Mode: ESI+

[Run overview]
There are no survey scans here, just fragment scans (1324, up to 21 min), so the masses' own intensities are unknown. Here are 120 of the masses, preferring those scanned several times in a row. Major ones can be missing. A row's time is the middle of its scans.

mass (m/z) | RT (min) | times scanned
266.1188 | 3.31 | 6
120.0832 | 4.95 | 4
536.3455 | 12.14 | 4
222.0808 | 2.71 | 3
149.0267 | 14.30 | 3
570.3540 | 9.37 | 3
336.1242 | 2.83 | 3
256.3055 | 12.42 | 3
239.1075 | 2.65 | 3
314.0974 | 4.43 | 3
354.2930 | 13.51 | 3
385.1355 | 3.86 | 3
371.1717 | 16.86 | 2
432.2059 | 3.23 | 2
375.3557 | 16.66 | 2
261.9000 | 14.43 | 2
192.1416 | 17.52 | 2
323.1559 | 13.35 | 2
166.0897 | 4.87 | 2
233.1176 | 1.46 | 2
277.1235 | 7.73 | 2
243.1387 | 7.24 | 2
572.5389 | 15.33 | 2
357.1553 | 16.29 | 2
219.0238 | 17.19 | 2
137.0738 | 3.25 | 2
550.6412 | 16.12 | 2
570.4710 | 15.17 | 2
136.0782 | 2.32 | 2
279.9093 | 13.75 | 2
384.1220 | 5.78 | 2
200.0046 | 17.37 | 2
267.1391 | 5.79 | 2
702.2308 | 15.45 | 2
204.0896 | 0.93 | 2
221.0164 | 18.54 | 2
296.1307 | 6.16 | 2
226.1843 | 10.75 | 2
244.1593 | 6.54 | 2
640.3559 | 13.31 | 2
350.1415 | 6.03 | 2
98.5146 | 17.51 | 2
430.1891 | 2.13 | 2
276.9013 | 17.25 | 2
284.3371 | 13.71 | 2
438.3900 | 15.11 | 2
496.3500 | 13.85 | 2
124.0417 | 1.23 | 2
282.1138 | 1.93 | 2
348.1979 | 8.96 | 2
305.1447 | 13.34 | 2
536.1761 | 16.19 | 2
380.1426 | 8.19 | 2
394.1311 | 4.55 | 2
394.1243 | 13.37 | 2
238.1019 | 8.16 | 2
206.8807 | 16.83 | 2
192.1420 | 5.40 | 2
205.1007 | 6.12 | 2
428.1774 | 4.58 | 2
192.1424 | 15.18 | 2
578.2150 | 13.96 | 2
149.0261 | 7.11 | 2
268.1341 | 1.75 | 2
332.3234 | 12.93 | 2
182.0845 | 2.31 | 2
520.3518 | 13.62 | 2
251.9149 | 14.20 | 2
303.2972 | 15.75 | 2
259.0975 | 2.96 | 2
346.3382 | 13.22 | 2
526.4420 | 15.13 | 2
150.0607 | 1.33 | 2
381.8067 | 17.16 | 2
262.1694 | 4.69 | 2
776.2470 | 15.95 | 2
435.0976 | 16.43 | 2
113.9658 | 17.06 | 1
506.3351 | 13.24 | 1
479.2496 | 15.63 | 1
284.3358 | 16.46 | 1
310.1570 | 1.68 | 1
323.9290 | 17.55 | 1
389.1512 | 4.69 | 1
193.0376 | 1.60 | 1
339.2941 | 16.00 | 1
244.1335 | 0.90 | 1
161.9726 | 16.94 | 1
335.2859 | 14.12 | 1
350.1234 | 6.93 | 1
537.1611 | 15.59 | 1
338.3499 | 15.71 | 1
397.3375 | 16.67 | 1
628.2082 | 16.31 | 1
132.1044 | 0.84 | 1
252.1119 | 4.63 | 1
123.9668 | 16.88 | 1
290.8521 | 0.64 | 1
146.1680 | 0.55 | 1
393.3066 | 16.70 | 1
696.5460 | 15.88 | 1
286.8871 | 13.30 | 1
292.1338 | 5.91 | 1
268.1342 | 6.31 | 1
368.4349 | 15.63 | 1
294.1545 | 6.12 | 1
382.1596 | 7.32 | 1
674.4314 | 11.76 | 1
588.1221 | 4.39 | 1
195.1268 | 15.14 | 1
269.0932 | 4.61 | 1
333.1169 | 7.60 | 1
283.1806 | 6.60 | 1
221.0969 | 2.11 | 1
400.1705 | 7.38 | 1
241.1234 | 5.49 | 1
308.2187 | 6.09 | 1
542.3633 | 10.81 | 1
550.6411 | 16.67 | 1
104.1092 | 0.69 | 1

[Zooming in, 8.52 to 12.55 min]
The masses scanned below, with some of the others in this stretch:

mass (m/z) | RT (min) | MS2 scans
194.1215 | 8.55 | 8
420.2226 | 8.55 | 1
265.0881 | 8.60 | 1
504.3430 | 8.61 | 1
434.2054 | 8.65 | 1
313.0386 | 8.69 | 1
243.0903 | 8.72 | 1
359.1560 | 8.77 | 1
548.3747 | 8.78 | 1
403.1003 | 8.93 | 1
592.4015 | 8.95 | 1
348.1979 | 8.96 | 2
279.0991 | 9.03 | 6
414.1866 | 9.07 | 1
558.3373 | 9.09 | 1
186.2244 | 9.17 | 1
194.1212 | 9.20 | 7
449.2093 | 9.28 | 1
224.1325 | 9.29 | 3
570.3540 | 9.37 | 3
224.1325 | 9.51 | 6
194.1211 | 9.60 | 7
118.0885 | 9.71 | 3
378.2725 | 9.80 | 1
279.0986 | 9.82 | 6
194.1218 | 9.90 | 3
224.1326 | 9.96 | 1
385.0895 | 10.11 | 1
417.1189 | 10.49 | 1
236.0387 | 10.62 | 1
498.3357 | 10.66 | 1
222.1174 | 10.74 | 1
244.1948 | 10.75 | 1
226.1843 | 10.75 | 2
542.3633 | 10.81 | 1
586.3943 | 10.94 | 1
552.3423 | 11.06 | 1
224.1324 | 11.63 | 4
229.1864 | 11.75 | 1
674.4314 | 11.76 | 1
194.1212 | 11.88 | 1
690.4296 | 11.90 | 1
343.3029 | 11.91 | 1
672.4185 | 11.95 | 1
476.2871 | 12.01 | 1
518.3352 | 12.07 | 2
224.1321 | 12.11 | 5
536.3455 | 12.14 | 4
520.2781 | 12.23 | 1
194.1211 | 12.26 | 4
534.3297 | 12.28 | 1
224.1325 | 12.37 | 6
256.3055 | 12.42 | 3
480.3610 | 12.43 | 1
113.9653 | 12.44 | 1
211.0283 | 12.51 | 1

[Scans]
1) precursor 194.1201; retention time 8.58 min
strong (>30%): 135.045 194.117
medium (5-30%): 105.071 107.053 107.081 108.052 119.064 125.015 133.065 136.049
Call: Composition C11H16NO2+; not identified further.
Annotated peaks:
m/z 194.117 C11H16NO2+ precursor
m/z 135.045 C8H7O2+ (C3H9N lost)
m/z 133.065 C9H9O+ (C2H7NO lost)
m/z 105.071 C8H9+ (C3H7NO2 lost)

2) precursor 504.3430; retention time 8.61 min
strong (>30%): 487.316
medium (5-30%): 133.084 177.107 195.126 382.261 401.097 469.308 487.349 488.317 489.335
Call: Mass differences fit NH3 to 487.316. Ranked ion formulas (unconfirmed): C28H46N3O5+, score 0.18; C26H47N3NaO5+, score 0.08. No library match.

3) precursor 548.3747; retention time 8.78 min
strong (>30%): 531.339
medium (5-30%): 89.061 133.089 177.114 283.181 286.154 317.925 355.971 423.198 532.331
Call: Low-mass fragments fit 89.061 C4H9O2+. Often a marker: 89.061 (polyethylene glycol unit); isomers are possible. No formula scored well. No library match.

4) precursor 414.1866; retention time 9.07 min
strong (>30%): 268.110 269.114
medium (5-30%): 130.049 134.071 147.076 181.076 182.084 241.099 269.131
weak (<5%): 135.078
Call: Ranked ion formulas (unconfirmed): C22H28N3O3S+, score 0.24. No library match.

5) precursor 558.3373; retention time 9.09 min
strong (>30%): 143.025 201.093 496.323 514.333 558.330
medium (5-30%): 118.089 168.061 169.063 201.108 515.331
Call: Mass differences fit HNCO to 515.331. No formula scored well. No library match.

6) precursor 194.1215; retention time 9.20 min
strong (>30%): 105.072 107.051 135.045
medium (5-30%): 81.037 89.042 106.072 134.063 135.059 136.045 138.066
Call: Composition C11H16NO2+; not identified further. This scan alone may not settle the call.

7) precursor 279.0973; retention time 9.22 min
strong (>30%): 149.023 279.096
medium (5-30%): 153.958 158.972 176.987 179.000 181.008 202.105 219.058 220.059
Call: No formula scored well. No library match.

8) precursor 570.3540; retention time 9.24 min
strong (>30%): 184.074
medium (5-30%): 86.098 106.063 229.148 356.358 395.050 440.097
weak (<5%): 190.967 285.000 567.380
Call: Tentatively the lipid LPC 22:5 (C30H52NO7P, [M+H]+). This scan alone may not settle the call.
Annotated peaks:
m/z 86.098 C5H12N+

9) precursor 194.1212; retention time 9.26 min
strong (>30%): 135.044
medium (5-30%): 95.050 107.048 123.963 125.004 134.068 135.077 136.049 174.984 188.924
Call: Composition C11H16NO2+; not identified further. This scan alone may not settle the call.
Annotated peaks:
m/z 135.044 C8H7O2+ (C3H9N lost)
m/z 107.048 C7H7O+ (C4H9NO lost)
m/z 95.050 C6H7O+ (C5H9NO lost)

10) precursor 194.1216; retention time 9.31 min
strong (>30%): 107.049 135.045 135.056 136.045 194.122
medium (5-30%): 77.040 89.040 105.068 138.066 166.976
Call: Composition C11H16NO2+; not identified further. This scan alone may not settle the call.
Annotated peaks:
m/z 135.045 C8H7O2+ (C3H9N lost)
m/z 107.049 C7H7O+ (C4H9NO lost)
m/z 105.068 C8H9+ (C3H7NO2 lost)
m/z 89.040 C7H5+ (C4H11NO2 lost)
m/z 77.040 C6H5+ (C5H11NO2 lost)

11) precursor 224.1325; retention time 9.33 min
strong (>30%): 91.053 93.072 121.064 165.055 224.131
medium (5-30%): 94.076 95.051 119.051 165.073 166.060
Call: Composition C12H18NO3+; not identified further. This scan alone may not settle the call.
Annotated peaks:
m/z 165.055 C9H9O3+ (C3H9N lost)
m/z 121.064 C8H9O+ (C4H9NO2 lost)
m/z 119.051 C8H7O+ (C4H11NO2 lost)
m/z 95.051 C6H7O+ (C6H11NO2 lost)
m/z 91.053 C7H7+ (C5H11NO3 lost)

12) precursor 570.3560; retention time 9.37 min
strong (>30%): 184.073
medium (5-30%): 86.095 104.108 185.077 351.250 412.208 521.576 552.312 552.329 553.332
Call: Likely formula C30H52NO7P ([M+H]+, ion C30H53NO7P+).
Annotated peaks:
m/z 553.332 C30H50O7P+ (NH3 lost)
m/z 351.250 C21H35O4+
m/z 184.073 C5H15NO4P+
m/z 104.108 C5H14NO+
m/z 86.095 C5H12N+

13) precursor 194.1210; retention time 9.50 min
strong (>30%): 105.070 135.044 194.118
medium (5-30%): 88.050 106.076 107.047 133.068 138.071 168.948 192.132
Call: Best ion formula, uncertain: C11H16NO2+.
Annotated peaks:
m/z 194.118 C11H16NO2+ precursor
m/z 135.044 C8H7O2+ (C3H9N lost)
m/z 105.070 C8H9+ (C3H7NO2 lost)

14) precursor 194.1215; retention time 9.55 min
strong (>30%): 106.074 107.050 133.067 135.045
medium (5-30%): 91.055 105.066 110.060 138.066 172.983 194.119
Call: Likely formula C11H15NO2 ([M+H]+, ion C11H16NO2+). This scan alone may not settle the call.
Annotated peaks:
m/z 194.119 C11H16NO2+ precursor
m/z 135.045 C8H7O2+ (C3H9N lost)
m/z 133.067 C9H9O+ (C2H7NO lost)
m/z 110.060 C6H8NO+ (C5H8O lost)
m/z 107.050 C7H7O+ (C4H9NO lost)
m/z 91.055 C7H7+ (C4H9NO2 lost)

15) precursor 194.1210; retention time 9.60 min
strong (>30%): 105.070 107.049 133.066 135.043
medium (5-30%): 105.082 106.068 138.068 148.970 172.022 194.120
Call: Best ion formula, uncertain: C11H16NO2+.
Annotated peaks:
m/z 194.120 C11H16NO2+ precursor
m/z 135.043 C8H7O2+ (C3H9N lost)
m/z 133.066 C9H9O+ (C2H7NO lost)
m/z 107.049 C7H7O+ (C4H9NO lost)
m/z 105.070 C8H9+ (C3H7NO2 lost)

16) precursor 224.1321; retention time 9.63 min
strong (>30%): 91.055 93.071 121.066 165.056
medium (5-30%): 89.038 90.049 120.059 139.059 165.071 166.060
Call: Composition C12H18NO3+; not identified further. This scan alone may not settle the call.
Annotated peaks:
m/z 165.056 C9H9O3+ (C3H9N lost)
m/z 121.066 C8H9O+ (C4H9NO2 lost)
m/z 93.071 C7H9+ (C5H9NO3 lost)
m/z 91.055 C7H7+ (C5H11NO3 lost)
m/z 89.038 C7H5+ (C5H13NO3 lost)

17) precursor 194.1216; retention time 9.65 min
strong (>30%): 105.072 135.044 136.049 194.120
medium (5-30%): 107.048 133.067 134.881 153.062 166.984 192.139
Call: Composition C11H16NO2+; not identified further. This scan alone may not settle the call.
Annotated peaks:
m/z 194.120 C11H16NO2+ precursor
m/z 135.044 C8H7O2+ (C3H9N lost)
m/z 107.048 C7H7O+ (C4H9NO lost)

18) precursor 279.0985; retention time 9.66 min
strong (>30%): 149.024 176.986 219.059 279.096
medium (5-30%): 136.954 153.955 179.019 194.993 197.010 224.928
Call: Best ion formula, uncertain: C18H16OP+. This scan alone may not settle the call. Some main peaks are unassigned, so the spectrum may be mixed.

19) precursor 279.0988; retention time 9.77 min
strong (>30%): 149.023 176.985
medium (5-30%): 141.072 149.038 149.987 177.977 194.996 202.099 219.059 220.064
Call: Best ion formula, uncertain: C18H16OP+. This scan alone may not settle the call. Some main peaks are unassigned, so the spectrum may be mixed.

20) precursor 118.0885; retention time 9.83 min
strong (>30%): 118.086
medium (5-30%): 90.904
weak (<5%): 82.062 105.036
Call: Best ion formula, uncertain: C5H12NO2+. This scan alone may not settle the call.

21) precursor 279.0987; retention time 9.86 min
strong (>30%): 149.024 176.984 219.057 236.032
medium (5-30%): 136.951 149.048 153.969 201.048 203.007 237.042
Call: Best ion formula, uncertain: C18H16OP+. This scan alone may not settle the call. Some main peaks are unassigned, so the spectrum may be mixed.

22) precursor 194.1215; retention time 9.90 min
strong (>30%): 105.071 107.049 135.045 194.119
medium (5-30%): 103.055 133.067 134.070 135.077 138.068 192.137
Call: Composition C11H16NO2+; not identified further. This scan alone may not settle the call.
Annotated peaks:
m/z 194.119 C11H16NO2+ precursor
m/z 135.045 C8H7O2+ (C3H9N lost)
m/z 107.049 C7H7O+ (C4H9NO lost)
m/z 105.071 C8H9+ (C3H7NO2 lost)
m/z 103.055 C8H7+ (C3H9NO2 lost)

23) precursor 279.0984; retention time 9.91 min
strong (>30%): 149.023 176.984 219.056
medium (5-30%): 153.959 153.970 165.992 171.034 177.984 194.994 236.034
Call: Best ion formula, uncertain: C18H16OP+. This scan alone may not settle the call. Some main peaks are unassigned, so the spectrum may be mixed.

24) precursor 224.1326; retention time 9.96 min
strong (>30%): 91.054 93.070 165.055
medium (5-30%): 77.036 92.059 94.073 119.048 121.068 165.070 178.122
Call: Composition C12H18NO3+; not identified further. This scan alone may not settle the call.
Annotated peaks:
m/z 178.122 C11H16NO+ (CH2O2 lost)
m/z 165.055 C9H9O3+ (C3H9N lost)
m/z 119.048 C8H7O+ (C4H11NO2 lost)
m/z 93.070 C7H9+ (C5H9NO3 lost)
m/z 91.054 C7H7+ (C5H11NO3 lost)

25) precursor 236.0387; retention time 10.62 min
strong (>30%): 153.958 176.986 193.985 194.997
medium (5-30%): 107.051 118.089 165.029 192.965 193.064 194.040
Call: Ranked ion formulas (unconfirmed): C11H10NO3S+, score 0.14. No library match.

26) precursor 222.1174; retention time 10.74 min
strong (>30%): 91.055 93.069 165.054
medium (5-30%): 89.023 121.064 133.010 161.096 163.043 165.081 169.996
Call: Mass differences fit C3H9N to 163.043. No formula scored well. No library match.

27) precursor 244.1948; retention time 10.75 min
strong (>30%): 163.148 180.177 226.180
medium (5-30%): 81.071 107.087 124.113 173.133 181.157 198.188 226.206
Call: Tentatively N-Undecanoylglycine, CCCCCCCCCCC(=O)NCC(=O)O or a related isomer (C13H25NO3, [M+H]+).
Annotated peaks:
m/z 226.180 C13H24NO2+ (H2O lost)
m/z 181.157 C12H21O+ (CH5NO2 lost)
m/z 180.177 C12H22N+ (CH2O2 + H2O lost)
m/z 173.133 C13H17+
m/z 163.148 C12H19+
m/z 124.113 C8H14N+ (C5H12O3 lost)
m/z 107.087 C8H11+
m/z 81.071 C6H9+ (C7H17NO3 lost)
Structure candidates for C13H25NO3 [M+H]+, most likely first:
N-Undecanoylglycine, CCCCCCCCCCC(=O)NCC(=O)O, p=0.45
none of these, p=0.55

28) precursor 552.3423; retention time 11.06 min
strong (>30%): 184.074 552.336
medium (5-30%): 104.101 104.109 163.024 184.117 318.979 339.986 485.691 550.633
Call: No formula scored well. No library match.

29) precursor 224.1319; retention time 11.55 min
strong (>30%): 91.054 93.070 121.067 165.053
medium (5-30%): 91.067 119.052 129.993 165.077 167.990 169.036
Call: Composition C12H18NO3+; not identified further. This scan alone may not settle the call.
Annotated peaks:
m/z 165.053 C9H9O3+ (C3H9N lost)
m/z 93.070 C7H9+ (C5H9NO3 lost)
m/z 91.054 C7H7+ (C5H11NO3 lost)

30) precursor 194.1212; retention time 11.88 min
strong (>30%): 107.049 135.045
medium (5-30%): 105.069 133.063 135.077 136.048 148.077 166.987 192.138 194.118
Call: Composition C11H16NO2+; not identified further. This scan alone may not settle the call.
Annotated peaks:
m/z 194.118 C11H16NO2+ precursor
m/z 148.077 C9H10NO+ (C2H6O lost)
m/z 135.045 C8H7O2+ (C3H9N lost)
m/z 107.049 C7H7O+ (C4H9NO lost)
m/z 105.069 C8H9+ (C3H7NO2 lost)

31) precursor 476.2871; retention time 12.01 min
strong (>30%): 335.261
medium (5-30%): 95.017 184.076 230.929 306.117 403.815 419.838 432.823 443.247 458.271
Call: Mass differences fit H2O to 458.271, C2H8NO4P to 335.261. No formula scored well. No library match.

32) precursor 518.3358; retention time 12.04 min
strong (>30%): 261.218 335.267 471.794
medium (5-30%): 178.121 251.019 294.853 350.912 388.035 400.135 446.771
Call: No formula scored well. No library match.

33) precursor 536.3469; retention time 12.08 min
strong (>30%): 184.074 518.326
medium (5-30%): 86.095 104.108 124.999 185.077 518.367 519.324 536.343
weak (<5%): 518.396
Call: Low-mass fragments fit 104.108 C5H14NO+, 86.095 C5H12N+. Often a marker: 104.108 (choline); isomers are possible. No formula scored well. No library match.

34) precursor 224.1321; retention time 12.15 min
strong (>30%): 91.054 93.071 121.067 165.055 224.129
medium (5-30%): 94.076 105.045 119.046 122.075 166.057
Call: Best ion formula, uncertain: C12H18NO3+.
Annotated peaks:
m/z 224.129 C12H18NO3+ precursor
m/z 165.055 C9H9O3+ (C3H9N lost)
m/z 93.071 C7H9+ (C5H9NO3 lost)
m/z 91.054 C7H7+ (C5H11NO3 lost)

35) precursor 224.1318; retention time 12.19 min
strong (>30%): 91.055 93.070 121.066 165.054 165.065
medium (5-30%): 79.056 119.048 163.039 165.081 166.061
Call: Best ion formula, uncertain: C12H18NO3+.
Annotated peaks:
m/z 165.054 C9H9O3+ (C3H9N lost)
m/z 121.066 C8H9O+ (C4H9NO2 lost)
m/z 119.048 C8H7O+ (C4H11NO2 lost)
m/z 93.070 C7H9+ (C5H9NO3 lost)
m/z 91.055 C7H7+ (C5H11NO3 lost)
m/z 79.056 C6H7+ (C6H11NO3 lost)

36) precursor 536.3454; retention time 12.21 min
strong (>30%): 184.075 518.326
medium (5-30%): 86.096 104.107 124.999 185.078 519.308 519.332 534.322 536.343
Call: Likely formula C26H50NO8P ([M+H]+, ion C26H51NO8P+).
Annotated peaks:
m/z 519.308 C26H48O8P+ (NH3 lost)
m/z 518.326 C26H49NO7P+ (H2O lost)
m/z 124.999 C2H6O4P+
m/z 104.107 C5H14NO+
m/z 86.096 C5H12N+

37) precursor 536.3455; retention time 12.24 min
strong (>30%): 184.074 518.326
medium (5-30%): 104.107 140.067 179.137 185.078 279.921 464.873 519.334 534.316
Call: Likely formula C26H50NO8P ([M+H]+, ion C26H51NO8P+). This scan alone may not settle the call.
Annotated peaks:
m/z 518.326 C26H49NO7P+ (H2O lost)
m/z 104.107 C5H14NO+

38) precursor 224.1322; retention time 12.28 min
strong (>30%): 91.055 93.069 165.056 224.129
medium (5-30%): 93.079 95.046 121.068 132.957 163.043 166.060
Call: Best ion formula, uncertain: C12H18NO3+.
Annotated peaks:
m/z 224.129 C12H18NO3+ precursor
m/z 165.056 C9H9O3+ (C3H9N lost)
m/z 93.069 C7H9+ (C5H9NO3 lost)
m/z 91.055 C7H7+ (C5H11NO3 lost)

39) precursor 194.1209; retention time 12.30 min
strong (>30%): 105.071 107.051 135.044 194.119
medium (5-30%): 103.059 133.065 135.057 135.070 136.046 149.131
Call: Likely formula C11H15NO2 ([M+H]+, ion C11H16NO2+).
Annotated peaks:
m/z 194.119 C11H16NO2+ precursor
m/z 135.044 C8H7O2+ (C3H9N lost)
m/z 133.065 C9H9O+ (C2H7NO lost)
m/z 107.051 C7H7O+ (C4H9NO lost)
m/z 105.071 C8H9+ (C3H7NO2 lost)

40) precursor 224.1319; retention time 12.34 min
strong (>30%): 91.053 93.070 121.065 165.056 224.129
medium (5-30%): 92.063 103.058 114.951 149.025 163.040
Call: Best ion formula, uncertain: C12H18NO3+.
Annotated peaks:
m/z 224.129 C12H18NO3+ precursor
m/z 165.056 C9H9O3+ (C3H9N lost)
m/z 121.065 C8H9O+ (C4H9NO2 lost)
m/z 93.070 C7H9+ (C5H9NO3 lost)
m/z 91.053 C7H7+ (C5H11NO3 lost)

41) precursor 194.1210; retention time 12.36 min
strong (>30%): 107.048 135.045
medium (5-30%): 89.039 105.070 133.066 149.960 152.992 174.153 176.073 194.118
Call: Best ion formula, uncertain: C11H16NO2+.
Annotated peaks:
m/z 194.118 C11H16NO2+ precursor
m/z 135.045 C8H7O2+ (C3H9N lost)
m/z 133.066 C9H9O+ (C2H7NO lost)
m/z 107.048 C7H7O+ (C4H9NO lost)
m/z 105.070 C8H9+ (C3H7NO2 lost)
m/z 89.039 C7H5+ (C4H11NO2 lost)

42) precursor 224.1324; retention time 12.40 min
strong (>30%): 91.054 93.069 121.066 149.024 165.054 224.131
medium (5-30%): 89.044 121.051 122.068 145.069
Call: Composition C12H18NO3+; not identified further. This scan alone may not settle the call.
Annotated peaks:
m/z 165.054 C9H9O3+ (C3H9N lost)
m/z 121.066 C8H9O+ (C4H9NO2 lost)
m/z 93.069 C7H9+ (C5H9NO3 lost)
m/z 91.054 C7H7+ (C5H11NO3 lost)

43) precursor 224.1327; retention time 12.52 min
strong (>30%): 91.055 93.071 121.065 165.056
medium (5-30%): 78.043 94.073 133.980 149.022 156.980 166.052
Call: Best ion formula, uncertain: C12H18NO3+. This scan alone may not settle the call.
Annotated peaks:
m/z 165.056 C9H9O3+ (C3H9N lost)
m/z 121.065 C8H9O+ (C4H9NO2 lost)
m/z 93.071 C7H9+ (C5H9NO3 lost)
m/z 91.055 C7H7+ (C5H11NO3 lost)

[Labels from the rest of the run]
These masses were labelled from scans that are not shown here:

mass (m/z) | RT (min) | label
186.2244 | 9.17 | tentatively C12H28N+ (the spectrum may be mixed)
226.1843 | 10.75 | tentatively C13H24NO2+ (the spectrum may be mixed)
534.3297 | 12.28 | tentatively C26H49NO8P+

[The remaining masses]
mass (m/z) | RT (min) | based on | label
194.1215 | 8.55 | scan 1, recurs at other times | C11H16NO2+ (perhaps background, or a peak's tail)
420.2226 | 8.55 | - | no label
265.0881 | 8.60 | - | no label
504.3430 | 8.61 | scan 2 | no label
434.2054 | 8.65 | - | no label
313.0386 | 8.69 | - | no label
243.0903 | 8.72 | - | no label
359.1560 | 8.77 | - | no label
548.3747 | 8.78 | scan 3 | no label
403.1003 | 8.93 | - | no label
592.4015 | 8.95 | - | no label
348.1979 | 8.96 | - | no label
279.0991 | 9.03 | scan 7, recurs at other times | no label (perhaps background, or a peak's tail)
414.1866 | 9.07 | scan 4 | no label
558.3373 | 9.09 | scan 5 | no label
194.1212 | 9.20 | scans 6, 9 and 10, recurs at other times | probably C11H16NO2+ (perhaps background, or a peak's tail)
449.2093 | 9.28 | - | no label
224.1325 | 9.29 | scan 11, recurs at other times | probably C12H18NO3+ (perhaps background, or a peak's tail)
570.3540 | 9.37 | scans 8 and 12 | tentatively LPC 22:5, C30H52NO7P [M+H]+
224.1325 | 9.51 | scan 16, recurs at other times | probably C12H18NO3+ (perhaps background, or a peak's tail)
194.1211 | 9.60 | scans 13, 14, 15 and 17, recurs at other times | probably C11H15NO2 [M+H]+ (perhaps background, or a peak's tail)
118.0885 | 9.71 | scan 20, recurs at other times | tentatively C5H12NO2+ (perhaps background, or a peak's tail)
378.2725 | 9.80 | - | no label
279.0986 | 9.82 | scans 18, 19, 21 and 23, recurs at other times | tentatively C18H16OP+ (the spectrum may be mixed) (perhaps background, or a peak's tail)
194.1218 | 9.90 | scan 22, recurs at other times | probably C11H16NO2+ (perhaps background, or a peak's tail)
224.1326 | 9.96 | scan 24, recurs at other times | probably C12H18NO3+ (perhaps background, or a peak's tail)
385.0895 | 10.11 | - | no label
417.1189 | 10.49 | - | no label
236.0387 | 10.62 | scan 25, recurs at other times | no label (perhaps background, or a peak's tail)
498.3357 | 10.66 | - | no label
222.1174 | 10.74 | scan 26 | no label
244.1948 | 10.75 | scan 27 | tentatively N-Undecanoylglycine or an isomer, C13H25NO3 [M+H]+
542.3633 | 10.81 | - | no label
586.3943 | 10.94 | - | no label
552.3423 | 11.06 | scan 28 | no label
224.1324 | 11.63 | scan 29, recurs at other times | probably C12H18NO3+ (perhaps background, or a peak's tail)
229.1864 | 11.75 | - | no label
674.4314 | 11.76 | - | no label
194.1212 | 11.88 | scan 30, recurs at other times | probably C11H16NO2+ (perhaps background, or a peak's tail)
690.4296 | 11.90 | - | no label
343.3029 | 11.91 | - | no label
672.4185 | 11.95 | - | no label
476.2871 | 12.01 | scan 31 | no label
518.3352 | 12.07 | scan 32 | no label
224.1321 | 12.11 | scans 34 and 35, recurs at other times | tentatively C12H18NO3+ (perhaps background, or a peak's tail)
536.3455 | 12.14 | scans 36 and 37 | probably C26H50NO8P [M+H]+
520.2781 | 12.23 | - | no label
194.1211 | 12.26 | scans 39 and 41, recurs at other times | probably C11H15NO2 [M+H]+ (perhaps background, or a peak's tail)
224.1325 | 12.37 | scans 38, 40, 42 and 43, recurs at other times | tentatively C12H18NO3+ (perhaps background, or a peak's tail)
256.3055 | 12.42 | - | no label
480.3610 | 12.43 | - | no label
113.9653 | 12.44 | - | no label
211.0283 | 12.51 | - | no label